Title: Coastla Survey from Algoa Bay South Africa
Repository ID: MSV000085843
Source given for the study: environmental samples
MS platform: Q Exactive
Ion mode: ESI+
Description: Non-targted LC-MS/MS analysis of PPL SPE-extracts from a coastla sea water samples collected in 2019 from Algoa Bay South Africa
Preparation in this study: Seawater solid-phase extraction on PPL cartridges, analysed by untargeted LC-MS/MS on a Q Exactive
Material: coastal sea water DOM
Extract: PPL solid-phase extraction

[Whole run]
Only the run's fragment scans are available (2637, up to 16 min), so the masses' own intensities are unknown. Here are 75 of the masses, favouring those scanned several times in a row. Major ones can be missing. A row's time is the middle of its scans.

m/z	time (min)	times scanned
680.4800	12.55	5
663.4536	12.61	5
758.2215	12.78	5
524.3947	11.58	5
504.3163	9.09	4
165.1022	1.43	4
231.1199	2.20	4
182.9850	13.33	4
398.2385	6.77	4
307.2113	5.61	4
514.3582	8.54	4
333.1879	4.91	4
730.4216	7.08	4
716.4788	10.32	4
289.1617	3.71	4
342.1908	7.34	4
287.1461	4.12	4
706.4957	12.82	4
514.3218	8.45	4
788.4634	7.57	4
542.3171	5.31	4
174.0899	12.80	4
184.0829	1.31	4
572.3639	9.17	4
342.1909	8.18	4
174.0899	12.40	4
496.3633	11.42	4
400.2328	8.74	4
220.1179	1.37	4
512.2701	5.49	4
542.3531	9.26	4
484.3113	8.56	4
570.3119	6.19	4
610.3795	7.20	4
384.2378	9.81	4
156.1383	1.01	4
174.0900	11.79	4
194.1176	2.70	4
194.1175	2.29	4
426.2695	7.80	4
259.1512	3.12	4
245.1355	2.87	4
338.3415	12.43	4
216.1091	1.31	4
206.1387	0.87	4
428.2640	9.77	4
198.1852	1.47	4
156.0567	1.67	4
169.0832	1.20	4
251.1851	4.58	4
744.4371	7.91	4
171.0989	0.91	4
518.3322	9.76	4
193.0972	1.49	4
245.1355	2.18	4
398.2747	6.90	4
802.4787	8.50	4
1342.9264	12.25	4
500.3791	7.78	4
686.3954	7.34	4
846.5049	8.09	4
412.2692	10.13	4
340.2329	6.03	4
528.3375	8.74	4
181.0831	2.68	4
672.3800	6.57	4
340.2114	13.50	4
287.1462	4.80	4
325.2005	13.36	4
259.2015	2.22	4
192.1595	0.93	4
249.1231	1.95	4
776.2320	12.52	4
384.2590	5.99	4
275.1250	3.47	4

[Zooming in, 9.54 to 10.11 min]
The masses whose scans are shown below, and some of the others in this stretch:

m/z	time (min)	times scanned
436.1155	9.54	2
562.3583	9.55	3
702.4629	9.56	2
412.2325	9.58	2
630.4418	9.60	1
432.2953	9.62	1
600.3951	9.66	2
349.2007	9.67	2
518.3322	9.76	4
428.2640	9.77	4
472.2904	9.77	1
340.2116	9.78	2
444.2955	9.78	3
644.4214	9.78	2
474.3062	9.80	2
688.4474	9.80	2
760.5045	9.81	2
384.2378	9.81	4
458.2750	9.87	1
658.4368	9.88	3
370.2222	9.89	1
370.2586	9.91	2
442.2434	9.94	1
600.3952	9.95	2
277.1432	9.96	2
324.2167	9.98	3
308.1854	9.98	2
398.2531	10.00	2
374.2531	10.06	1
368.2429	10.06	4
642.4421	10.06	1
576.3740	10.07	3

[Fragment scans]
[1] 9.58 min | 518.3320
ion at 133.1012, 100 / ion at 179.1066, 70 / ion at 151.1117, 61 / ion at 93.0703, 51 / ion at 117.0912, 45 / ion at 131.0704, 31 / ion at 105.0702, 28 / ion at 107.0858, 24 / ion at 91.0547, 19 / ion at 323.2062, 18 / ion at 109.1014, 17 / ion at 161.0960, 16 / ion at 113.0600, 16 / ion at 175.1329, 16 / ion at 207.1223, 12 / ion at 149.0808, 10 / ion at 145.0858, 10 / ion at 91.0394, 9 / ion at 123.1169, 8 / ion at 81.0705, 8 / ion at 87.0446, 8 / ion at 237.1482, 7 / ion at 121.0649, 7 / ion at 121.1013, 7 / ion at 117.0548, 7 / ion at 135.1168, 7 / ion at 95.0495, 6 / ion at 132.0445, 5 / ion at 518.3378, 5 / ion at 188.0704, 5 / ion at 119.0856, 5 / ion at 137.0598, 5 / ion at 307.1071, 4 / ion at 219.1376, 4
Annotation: Ion C26H48NO9+, likely [M+NH4]+ of C26H44O9; structure open.
Assigned peaks:
  m/z 81.0705 C6H9+
  m/z 87.0446 C4H7O2+
  m/z 91.0394 C3H7O3+
  m/z 91.0547 C7H7+
  m/z 93.0703 C7H9+
  m/z 95.0495 C6H7O+
  m/z 105.0702 C8H9+
  m/z 107.0858 C8H11+
  m/z 109.1014 C8H13+
  m/z 113.0600 C6H9O2+
  m/z 117.0548 C5H9O3+
  m/z 117.0912 C6H13O2+
  m/z 119.0856 C9H11+
  m/z 121.0649 C8H9O+
  m/z 121.1013 C9H13+
  m/z 123.1169 C9H15+
  m/z 131.0704 C6H11O3+
  m/z 133.1012 C10H13+
  m/z 135.1168 C10H15+
  m/z 137.0598 C8H9O2+
  m/z 145.0858 C7H13O3+
  m/z 149.0808 C6H13O4+
  m/z 151.1117 C10H15O+
  m/z 161.0960 C11H13O+
  m/z 175.1329 C9H19O3+
  m/z 179.1066 C11H15O2+
  m/z 188.0704 C11H10NO2+
  m/z 207.1223 C9H19O5+
  m/z 219.1376 C14H19O2+
  m/z 237.1482 C14H21O3+
  m/z 323.2062 C15H31O7+
  m/z 518.3378 C26H48NO9+ (precursor)

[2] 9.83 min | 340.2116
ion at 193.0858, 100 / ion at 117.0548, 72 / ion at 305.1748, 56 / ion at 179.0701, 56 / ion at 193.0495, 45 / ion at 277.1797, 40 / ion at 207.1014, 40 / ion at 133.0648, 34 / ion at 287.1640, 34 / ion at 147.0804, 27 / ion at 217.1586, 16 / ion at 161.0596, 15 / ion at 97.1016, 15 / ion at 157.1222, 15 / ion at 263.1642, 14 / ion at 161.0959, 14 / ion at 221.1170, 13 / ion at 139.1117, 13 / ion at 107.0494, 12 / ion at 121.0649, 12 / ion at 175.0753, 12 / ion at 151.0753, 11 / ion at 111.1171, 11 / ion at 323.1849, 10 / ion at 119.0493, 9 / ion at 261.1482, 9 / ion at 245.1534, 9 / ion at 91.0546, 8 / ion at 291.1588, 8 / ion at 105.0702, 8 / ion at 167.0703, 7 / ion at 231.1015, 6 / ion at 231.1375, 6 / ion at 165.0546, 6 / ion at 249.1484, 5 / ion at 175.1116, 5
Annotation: Ion formula C18H30NO5+; adduct and structure open.
Assigned peaks:
  m/z 91.0546 C7H7+
  m/z 97.1016 C7H13+
  m/z 105.0702 C8H9+
  m/z 107.0494 C7H7O+
  m/z 111.1171 C8H15+
  m/z 117.0548 C5H9O3+
  m/z 119.0493 C8H7O+
  m/z 121.0649 C8H9O+
  m/z 133.0648 C9H9O+
  m/z 139.1117 C9H15O+
  m/z 147.0804 C10H11O+
  m/z 151.0753 C9H11O2+
  m/z 157.1222 C9H17O2+
  m/z 161.0596 C10H9O2+
  m/z 161.0959 C11H13O+
  m/z 165.0546 C9H9O3+
  m/z 167.0703 C9H11O3+
  m/z 175.0753 C11H11O2+
  m/z 175.1116 C12H15O+
  m/z 179.0701 C10H11O3+
  m/z 193.0858 C11H13O3+
  m/z 207.1014 C12H15O3+
  m/z 217.1586 C15H21O+
  m/z 221.1170 C13H17O3+
  m/z 231.1375 C15H19O2+
  m/z 245.1534 C16H21O2+
  m/z 249.1484 C15H21O3+ (C3H9NO2 lost)
  m/z 261.1482 C16H21O3+
  m/z 263.1642 C16H23O3+ (C2H7NO2 lost)
  m/z 277.1797 C17H25O3+ (CH5NO2 lost)
  m/z 287.1640 C18H23O3+ (2 H2O + NH3 lost)
  m/z 291.1588 C17H23O4+
  m/z 305.1748 C18H25O4+ (H2O + NH3 lost)
  m/z 323.1849 C18H27O5+ (NH3 lost)

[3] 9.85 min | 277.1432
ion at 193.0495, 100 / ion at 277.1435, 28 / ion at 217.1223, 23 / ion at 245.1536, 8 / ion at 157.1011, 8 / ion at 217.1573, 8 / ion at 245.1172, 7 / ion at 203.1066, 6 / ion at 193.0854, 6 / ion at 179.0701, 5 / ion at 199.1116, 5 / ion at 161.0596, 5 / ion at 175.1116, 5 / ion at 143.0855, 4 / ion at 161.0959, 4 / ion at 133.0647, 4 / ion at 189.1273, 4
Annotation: Ion formula C16H21O4+; adduct and structure open.
Assigned peaks:
  m/z 133.0647 C9H9O+
  m/z 143.0855 C11H11+
  m/z 157.1011 C12H13+
  m/z 161.0596 C10H9O2+
  m/z 161.0959 C11H13O+
  m/z 175.1116 C12H15O+
  m/z 179.0701 C10H11O3+ (C6H10O lost)
  m/z 189.1273 C13H17O+ (C3H4O3 lost)
  m/z 193.0495 C10H9O4+ (C6H12 lost)
  m/z 193.0854 C11H13O3+ (C5H8O lost)
  m/z 199.1116 C14H15O+ (C2H6O3 lost)
  m/z 203.1066 C13H15O2+ (C3H6O2 lost)
  m/z 217.1223 C14H17O2+ (C2H4O2 lost)
  m/z 245.1172 C15H17O3+ (CH4O lost)
  m/z 277.1435 C16H21O4+ (precursor)

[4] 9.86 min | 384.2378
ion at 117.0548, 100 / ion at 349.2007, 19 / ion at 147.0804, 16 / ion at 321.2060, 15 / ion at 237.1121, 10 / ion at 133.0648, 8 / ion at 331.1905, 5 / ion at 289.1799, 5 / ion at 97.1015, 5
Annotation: Ion C20H34NO6+, likely [M+NH4]+ of C20H30O6; structure open.
Assigned peaks:
  m/z 97.1015 C7H13+
  m/z 117.0548 C5H9O3+
  m/z 133.0648 C9H9O+
  m/z 147.0804 C10H11O+
  m/z 237.1121 C13H17O4+
  m/z 289.1799 C18H25O3+
  m/z 321.2060 C19H29O4+ (CH5NO2 lost)
  m/z 331.1905 C20H27O4+ (2 H2O + NH3 lost)
  m/z 349.2007 C20H29O5+ (H2O + NH3 lost)

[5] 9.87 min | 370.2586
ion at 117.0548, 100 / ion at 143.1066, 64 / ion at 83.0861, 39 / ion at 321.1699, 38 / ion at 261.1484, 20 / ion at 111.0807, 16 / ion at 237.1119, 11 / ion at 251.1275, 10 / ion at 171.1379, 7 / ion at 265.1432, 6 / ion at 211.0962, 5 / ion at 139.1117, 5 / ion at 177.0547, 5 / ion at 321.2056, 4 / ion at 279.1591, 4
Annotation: Ion C20H36NO5+, likely [M+NH4]+ of C20H32O5; structure open.
Assigned peaks:
  m/z 83.0861 C6H11+
  m/z 111.0807 C7H11O+
  m/z 117.0548 C5H9O3+
  m/z 139.1117 C9H15O+
  m/z 143.1066 C8H15O2+
  m/z 171.1379 C10H19O2+
  m/z 177.0547 C10H9O3+
  m/z 211.0962 C11H15O4+
  m/z 321.2056 C19H29O4+

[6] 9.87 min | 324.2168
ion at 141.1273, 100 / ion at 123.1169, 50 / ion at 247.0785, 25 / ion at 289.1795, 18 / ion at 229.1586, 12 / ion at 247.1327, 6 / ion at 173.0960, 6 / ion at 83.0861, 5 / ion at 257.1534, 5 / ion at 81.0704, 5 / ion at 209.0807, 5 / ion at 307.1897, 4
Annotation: Ion C18H30NO4+, likely [M+NH4]+ of C18H26O4; structure open. Likely class: Benzene and substituted derivatives.
Assigned peaks:
  m/z 81.0704 C6H9+
  m/z 83.0861 C6H11+
  m/z 123.1169 C9H15+
  m/z 141.1273 C9H17O+
  m/z 173.0960 C12H13O+
  m/z 209.0807 C11H13O4+
  m/z 229.1586 C16H21O+
  m/z 247.1327 C15H19O3+
  m/z 257.1534 C17H21O2+
  m/z 289.1795 C18H25O3+ (H2O + NH3 lost)
  m/z 307.1897 C18H27O4+ (NH3 lost)

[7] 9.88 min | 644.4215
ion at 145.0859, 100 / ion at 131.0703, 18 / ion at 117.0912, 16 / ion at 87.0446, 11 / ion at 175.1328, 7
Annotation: Ion C30H62NO13+, likely [M+NH4]+ of C30H58O13; structure open.
Assigned peaks:
  m/z 87.0446 C4H7O2+
  m/z 117.0912 C6H13O2+
  m/z 131.0703 C6H11O3+
  m/z 145.0859 C7H13O3+
  m/z 175.1328 C9H19O3+

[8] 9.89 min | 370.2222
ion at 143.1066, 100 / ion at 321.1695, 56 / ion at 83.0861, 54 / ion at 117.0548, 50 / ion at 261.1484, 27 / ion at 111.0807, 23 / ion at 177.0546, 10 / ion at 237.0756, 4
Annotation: Ion C19H32NO6+, likely [M+NH4]+ of C19H28O6; structure open.
Assigned peaks:
  m/z 83.0861 C6H11+
  m/z 111.0807 C7H11O+
  m/z 117.0548 C5H9O3+
  m/z 143.1066 C8H15O2+
  m/z 177.0546 C10H9O3+
  m/z 261.1484 C16H21O3+
  m/z 321.1695 C18H25O5+

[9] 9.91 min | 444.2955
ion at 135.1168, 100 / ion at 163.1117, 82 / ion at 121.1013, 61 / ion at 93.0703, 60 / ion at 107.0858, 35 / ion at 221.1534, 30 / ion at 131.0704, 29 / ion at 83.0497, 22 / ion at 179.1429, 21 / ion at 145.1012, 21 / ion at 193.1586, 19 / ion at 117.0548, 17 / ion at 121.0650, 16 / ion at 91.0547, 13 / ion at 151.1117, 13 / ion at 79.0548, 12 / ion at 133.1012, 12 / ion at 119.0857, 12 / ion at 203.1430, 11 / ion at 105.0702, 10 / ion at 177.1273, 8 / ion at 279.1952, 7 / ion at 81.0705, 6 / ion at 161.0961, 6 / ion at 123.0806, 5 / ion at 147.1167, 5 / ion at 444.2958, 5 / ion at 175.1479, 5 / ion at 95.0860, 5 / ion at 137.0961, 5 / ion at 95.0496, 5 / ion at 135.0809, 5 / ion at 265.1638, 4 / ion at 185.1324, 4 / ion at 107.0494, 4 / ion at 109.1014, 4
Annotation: Ion C23H42NO7+, likely [M+NH4]+ of C23H38O7; structure open.
Assigned peaks:
  m/z 79.0548 C6H7+
  m/z 81.0705 C6H9+
  m/z 83.0497 C5H7O+
  m/z 91.0547 C7H7+
  m/z 93.0703 C7H9+
  m/z 95.0496 C6H7O+
  m/z 95.0860 C7H11+
  m/z 105.0702 C8H9+
  m/z 107.0494 C7H7O+
  m/z 107.0858 C8H11+
  m/z 109.1014 C8H13+
  m/z 117.0548 C5H9O3+
  m/z 119.0857 C9H11+
  m/z 121.0650 C8H9O+
  m/z 121.1013 C9H13+
  m/z 123.0806 C8H11O+
  m/z 131.0704 C6H11O3+
  m/z 133.1012 C10H13+
  m/z 135.0809 C9H11O+
  m/z 135.1168 C10H15+
  m/z 137.0961 C9H13O+
  m/z 145.1012 C11H13+
  m/z 147.1167 C11H15+
  m/z 151.1117 C10H15O+
  m/z 161.0961 C11H13O+
  m/z 163.1117 C11H15O+
  m/z 175.1479 C13H19+
  m/z 177.1273 C12H17O+
  m/z 179.1429 C12H19O+
  m/z 185.1324 C14H17+
  m/z 193.1586 C13H21O+
  m/z 203.1430 C14H19O+
  m/z 221.1534 C14H21O2+
  m/z 265.1638 C12H25O6+
  m/z 279.1952 C17H27O3+
  m/z 444.2958 C23H42NO7+ (precursor)

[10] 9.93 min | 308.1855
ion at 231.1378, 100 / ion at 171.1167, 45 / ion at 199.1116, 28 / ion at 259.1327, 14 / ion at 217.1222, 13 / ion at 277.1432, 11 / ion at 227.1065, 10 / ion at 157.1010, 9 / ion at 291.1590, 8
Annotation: Ion formula C17H26NO4+; adduct and structure open.
Assigned peaks:
  m/z 157.1010 C12H13+
  m/z 171.1167 C13H15+
  m/z 199.1116 C14H15O+
  m/z 217.1222 C14H17O2+ (C3H9NO2 lost)
  m/z 227.1065 C15H15O2+
  m/z 231.1378 C15H19O2+ (C2H7NO2 lost)
  m/z 259.1327 C16H19O3+
  m/z 277.1432 C16H21O4+ (CH5N lost)
  m/z 291.1590 C17H23O4+ (NH3 lost)

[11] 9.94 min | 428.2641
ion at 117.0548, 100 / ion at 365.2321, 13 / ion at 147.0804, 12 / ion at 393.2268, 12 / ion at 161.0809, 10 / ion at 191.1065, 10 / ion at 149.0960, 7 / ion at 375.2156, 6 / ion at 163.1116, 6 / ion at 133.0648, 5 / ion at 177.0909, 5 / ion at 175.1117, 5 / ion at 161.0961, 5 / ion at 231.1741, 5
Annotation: Ion formula C22H38NO7+; adduct and structure open.
Assigned peaks:
  m/z 117.0548 C5H9O3+
  m/z 133.0648 C9H9O+
  m/z 147.0804 C10H11O+
  m/z 149.0960 C10H13O+
  m/z 161.0809 C7H13O4+
  m/z 161.0961 C11H13O+
  m/z 163.1116 C11H15O+
  m/z 175.1117 C12H15O+
  m/z 177.0909 C11H13O2+
  m/z 191.1065 C12H15O2+
  m/z 231.1741 C16H23O+
  m/z 365.2321 C21H33O5+ (CH5NO2 lost)
  m/z 375.2156 C22H31O5+ (2 H2O + NH3 lost)
  m/z 393.2268 C22H33O6+ (H2O + NH3 lost)

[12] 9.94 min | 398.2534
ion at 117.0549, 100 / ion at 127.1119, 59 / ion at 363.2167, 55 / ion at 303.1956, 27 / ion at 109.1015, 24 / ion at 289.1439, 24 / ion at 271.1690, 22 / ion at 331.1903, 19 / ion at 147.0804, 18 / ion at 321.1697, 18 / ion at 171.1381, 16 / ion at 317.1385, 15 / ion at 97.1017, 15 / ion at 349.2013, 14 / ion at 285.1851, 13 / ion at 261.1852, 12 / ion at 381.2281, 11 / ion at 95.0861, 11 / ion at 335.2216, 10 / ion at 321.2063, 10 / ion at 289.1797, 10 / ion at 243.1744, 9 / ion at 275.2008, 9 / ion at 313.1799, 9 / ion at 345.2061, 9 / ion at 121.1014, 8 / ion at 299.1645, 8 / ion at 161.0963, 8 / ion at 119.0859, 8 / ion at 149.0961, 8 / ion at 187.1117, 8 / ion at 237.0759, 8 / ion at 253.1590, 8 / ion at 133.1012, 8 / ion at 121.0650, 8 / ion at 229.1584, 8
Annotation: Best ion formula, uncertain: C21H36NO6+.
Assigned peaks:
  m/z 95.0861 C7H11+
  m/z 97.1017 C7H13+
  m/z 109.1015 C8H13+
  m/z 117.0549 C5H9O3+
  m/z 119.0859 C9H11+
  m/z 121.0650 C8H9O+
  m/z 121.1014 C9H13+
  m/z 127.1119 C8H15O+
  m/z 133.1012 C10H13+
  m/z 147.0804 C10H11O+
  m/z 149.0961 C10H13O+
  m/z 161.0963 C11H13O+
  m/z 171.1381 C10H19O2+
  m/z 187.1117 C13H15O+
  m/z 253.1590 C18H21O+
  m/z 261.1852 C17H25O2+
  m/z 271.1690 C18H23O2+
  m/z 275.2008 C18H27O2+
  m/z 285.1851 C19H25O2+
  m/z 289.1797 C18H25O3+
  m/z 299.1645 C19H23O3+
  m/z 303.1956 C19H27O3+
  m/z 313.1799 C20H25O3+
  m/z 321.1697 C18H25O5+
  m/z 321.2063 C19H29O4+ (C2H7NO2 lost)
  m/z 331.1903 C20H27O4+
  m/z 335.2216 C20H31O4+ (CH5NO2 lost)
  m/z 345.2061 C21H29O4+ (2 H2O + NH3 lost)
  m/z 349.2013 C20H29O5+
  m/z 363.2167 C21H31O5+ (H2O + NH3 lost)
  m/z 381.2281 C21H33O6+ (NH3 lost)

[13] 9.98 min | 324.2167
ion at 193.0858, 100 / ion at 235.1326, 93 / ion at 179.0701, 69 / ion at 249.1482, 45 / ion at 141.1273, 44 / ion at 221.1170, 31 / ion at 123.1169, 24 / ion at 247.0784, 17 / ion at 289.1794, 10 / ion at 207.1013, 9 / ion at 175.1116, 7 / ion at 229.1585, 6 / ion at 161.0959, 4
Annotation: Ion formula C18H30NO4+; adduct and structure open. Likely class: Benzene and substituted derivatives.
Assigned peaks:
  m/z 123.1169 C9H15+
  m/z 141.1273 C9H17O+
  m/z 161.0959 C11H13O+
  m/z 175.1116 C12H15O+
  m/z 179.0701 C10H11O3+
  m/z 193.0858 C11H13O3+
  m/z 207.1013 C12H15O3+
  m/z 221.1170 C13H17O3+
  m/z 229.1585 C16H21O+
  m/z 235.1326 C14H19O3+ (C4H11NO lost)
  m/z 249.1482 C15H21O3+ (C3H9NO lost)
  m/z 289.1794 C18H25O3+ (H2O + NH3 lost)

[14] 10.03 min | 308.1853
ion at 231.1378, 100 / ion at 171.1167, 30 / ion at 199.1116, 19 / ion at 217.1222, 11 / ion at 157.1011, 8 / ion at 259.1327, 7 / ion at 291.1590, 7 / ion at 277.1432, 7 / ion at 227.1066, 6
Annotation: Ion formula C17H26NO4+; adduct and structure open.
Assigned peaks:
  m/z 157.1011 C12H13+
  m/z 171.1167 C13H15+
  m/z 199.1116 C14H15O+
  m/z 217.1222 C14H17O2+ (C3H9NO2 lost)
  m/z 227.1066 C15H15O2+
  m/z 231.1378 C15H19O2+ (C2H7NO2 lost)
  m/z 259.1327 C16H19O3+
  m/z 277.1432 C16H21O4+ (CH5N lost)
  m/z 291.1590 C17H23O4+ (NH3 lost)

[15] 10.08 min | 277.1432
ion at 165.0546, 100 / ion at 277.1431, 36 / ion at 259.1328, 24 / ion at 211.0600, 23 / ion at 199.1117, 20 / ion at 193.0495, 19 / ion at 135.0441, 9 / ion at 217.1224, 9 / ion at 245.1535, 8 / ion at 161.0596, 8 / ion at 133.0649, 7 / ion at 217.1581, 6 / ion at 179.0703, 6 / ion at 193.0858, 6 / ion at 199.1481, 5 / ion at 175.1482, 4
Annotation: Ion formula C16H21O4+; adduct and structure open.
Assigned peaks:
  m/z 133.0649 C9H9O+
  m/z 135.0441 C8H7O2+
  m/z 161.0596 C10H9O2+
  m/z 165.0546 C9H9O3+
  m/z 175.1482 C13H19+
  m/z 179.0703 C10H11O3+ (C6H10O lost)
  m/z 193.0495 C10H9O4+ (C6H12 lost)
  m/z 193.0858 C11H13O3+ (C5H8O lost)
  m/z 199.1117 C14H15O+ (C2H6O3 lost)
  m/z 199.1481 C15H19+ (CH2O4 lost)
  m/z 217.1224 C14H17O2+ (C2H4O2 lost)
  m/z 259.1328 C16H19O3+ (H2O lost)
  m/z 277.1431 C16H21O4+ (precursor)

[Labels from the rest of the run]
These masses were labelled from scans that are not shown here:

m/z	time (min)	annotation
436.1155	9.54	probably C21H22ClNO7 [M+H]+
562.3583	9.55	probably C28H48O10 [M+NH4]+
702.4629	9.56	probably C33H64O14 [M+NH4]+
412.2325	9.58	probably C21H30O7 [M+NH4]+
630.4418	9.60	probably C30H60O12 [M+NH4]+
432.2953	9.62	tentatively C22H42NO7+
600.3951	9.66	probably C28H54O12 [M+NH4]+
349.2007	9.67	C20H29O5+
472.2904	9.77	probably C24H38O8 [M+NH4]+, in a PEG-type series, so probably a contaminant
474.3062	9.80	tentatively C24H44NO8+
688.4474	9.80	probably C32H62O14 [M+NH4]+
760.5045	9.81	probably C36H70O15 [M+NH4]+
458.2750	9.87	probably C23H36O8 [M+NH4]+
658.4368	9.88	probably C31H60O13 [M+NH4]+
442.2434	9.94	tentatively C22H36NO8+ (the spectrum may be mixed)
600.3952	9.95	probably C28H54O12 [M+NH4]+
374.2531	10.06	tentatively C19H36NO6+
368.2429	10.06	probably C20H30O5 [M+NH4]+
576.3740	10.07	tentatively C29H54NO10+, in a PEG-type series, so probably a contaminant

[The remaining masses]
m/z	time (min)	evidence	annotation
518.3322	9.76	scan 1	probably C26H44O9 [M+NH4]+
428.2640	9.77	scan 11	C22H38NO7+, in a PEG-type series, so probably a contaminant
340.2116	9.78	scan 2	C18H30NO5+, in a PEG-type series, so probably a contaminant
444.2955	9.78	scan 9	probably C23H38O7 [M+NH4]+, in a PEG-type series, so probably a contaminant
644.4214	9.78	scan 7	probably C30H58O13 [M+NH4]+
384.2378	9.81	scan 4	probably C20H30O6 [M+NH4]+, in a PEG-type series, so probably a contaminant
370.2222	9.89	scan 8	probably C19H28O6 [M+NH4]+
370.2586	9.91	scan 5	probably C20H32O5 [M+NH4]+
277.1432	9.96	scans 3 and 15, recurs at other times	C16H21O4+ (perhaps background, or a peak's tail)
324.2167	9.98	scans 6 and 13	probably C18H26O4 [M+NH4]+
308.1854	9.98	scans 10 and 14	C17H26NO4+
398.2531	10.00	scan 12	tentatively C21H36NO6+, in a PEG-type series, so probably a contaminant
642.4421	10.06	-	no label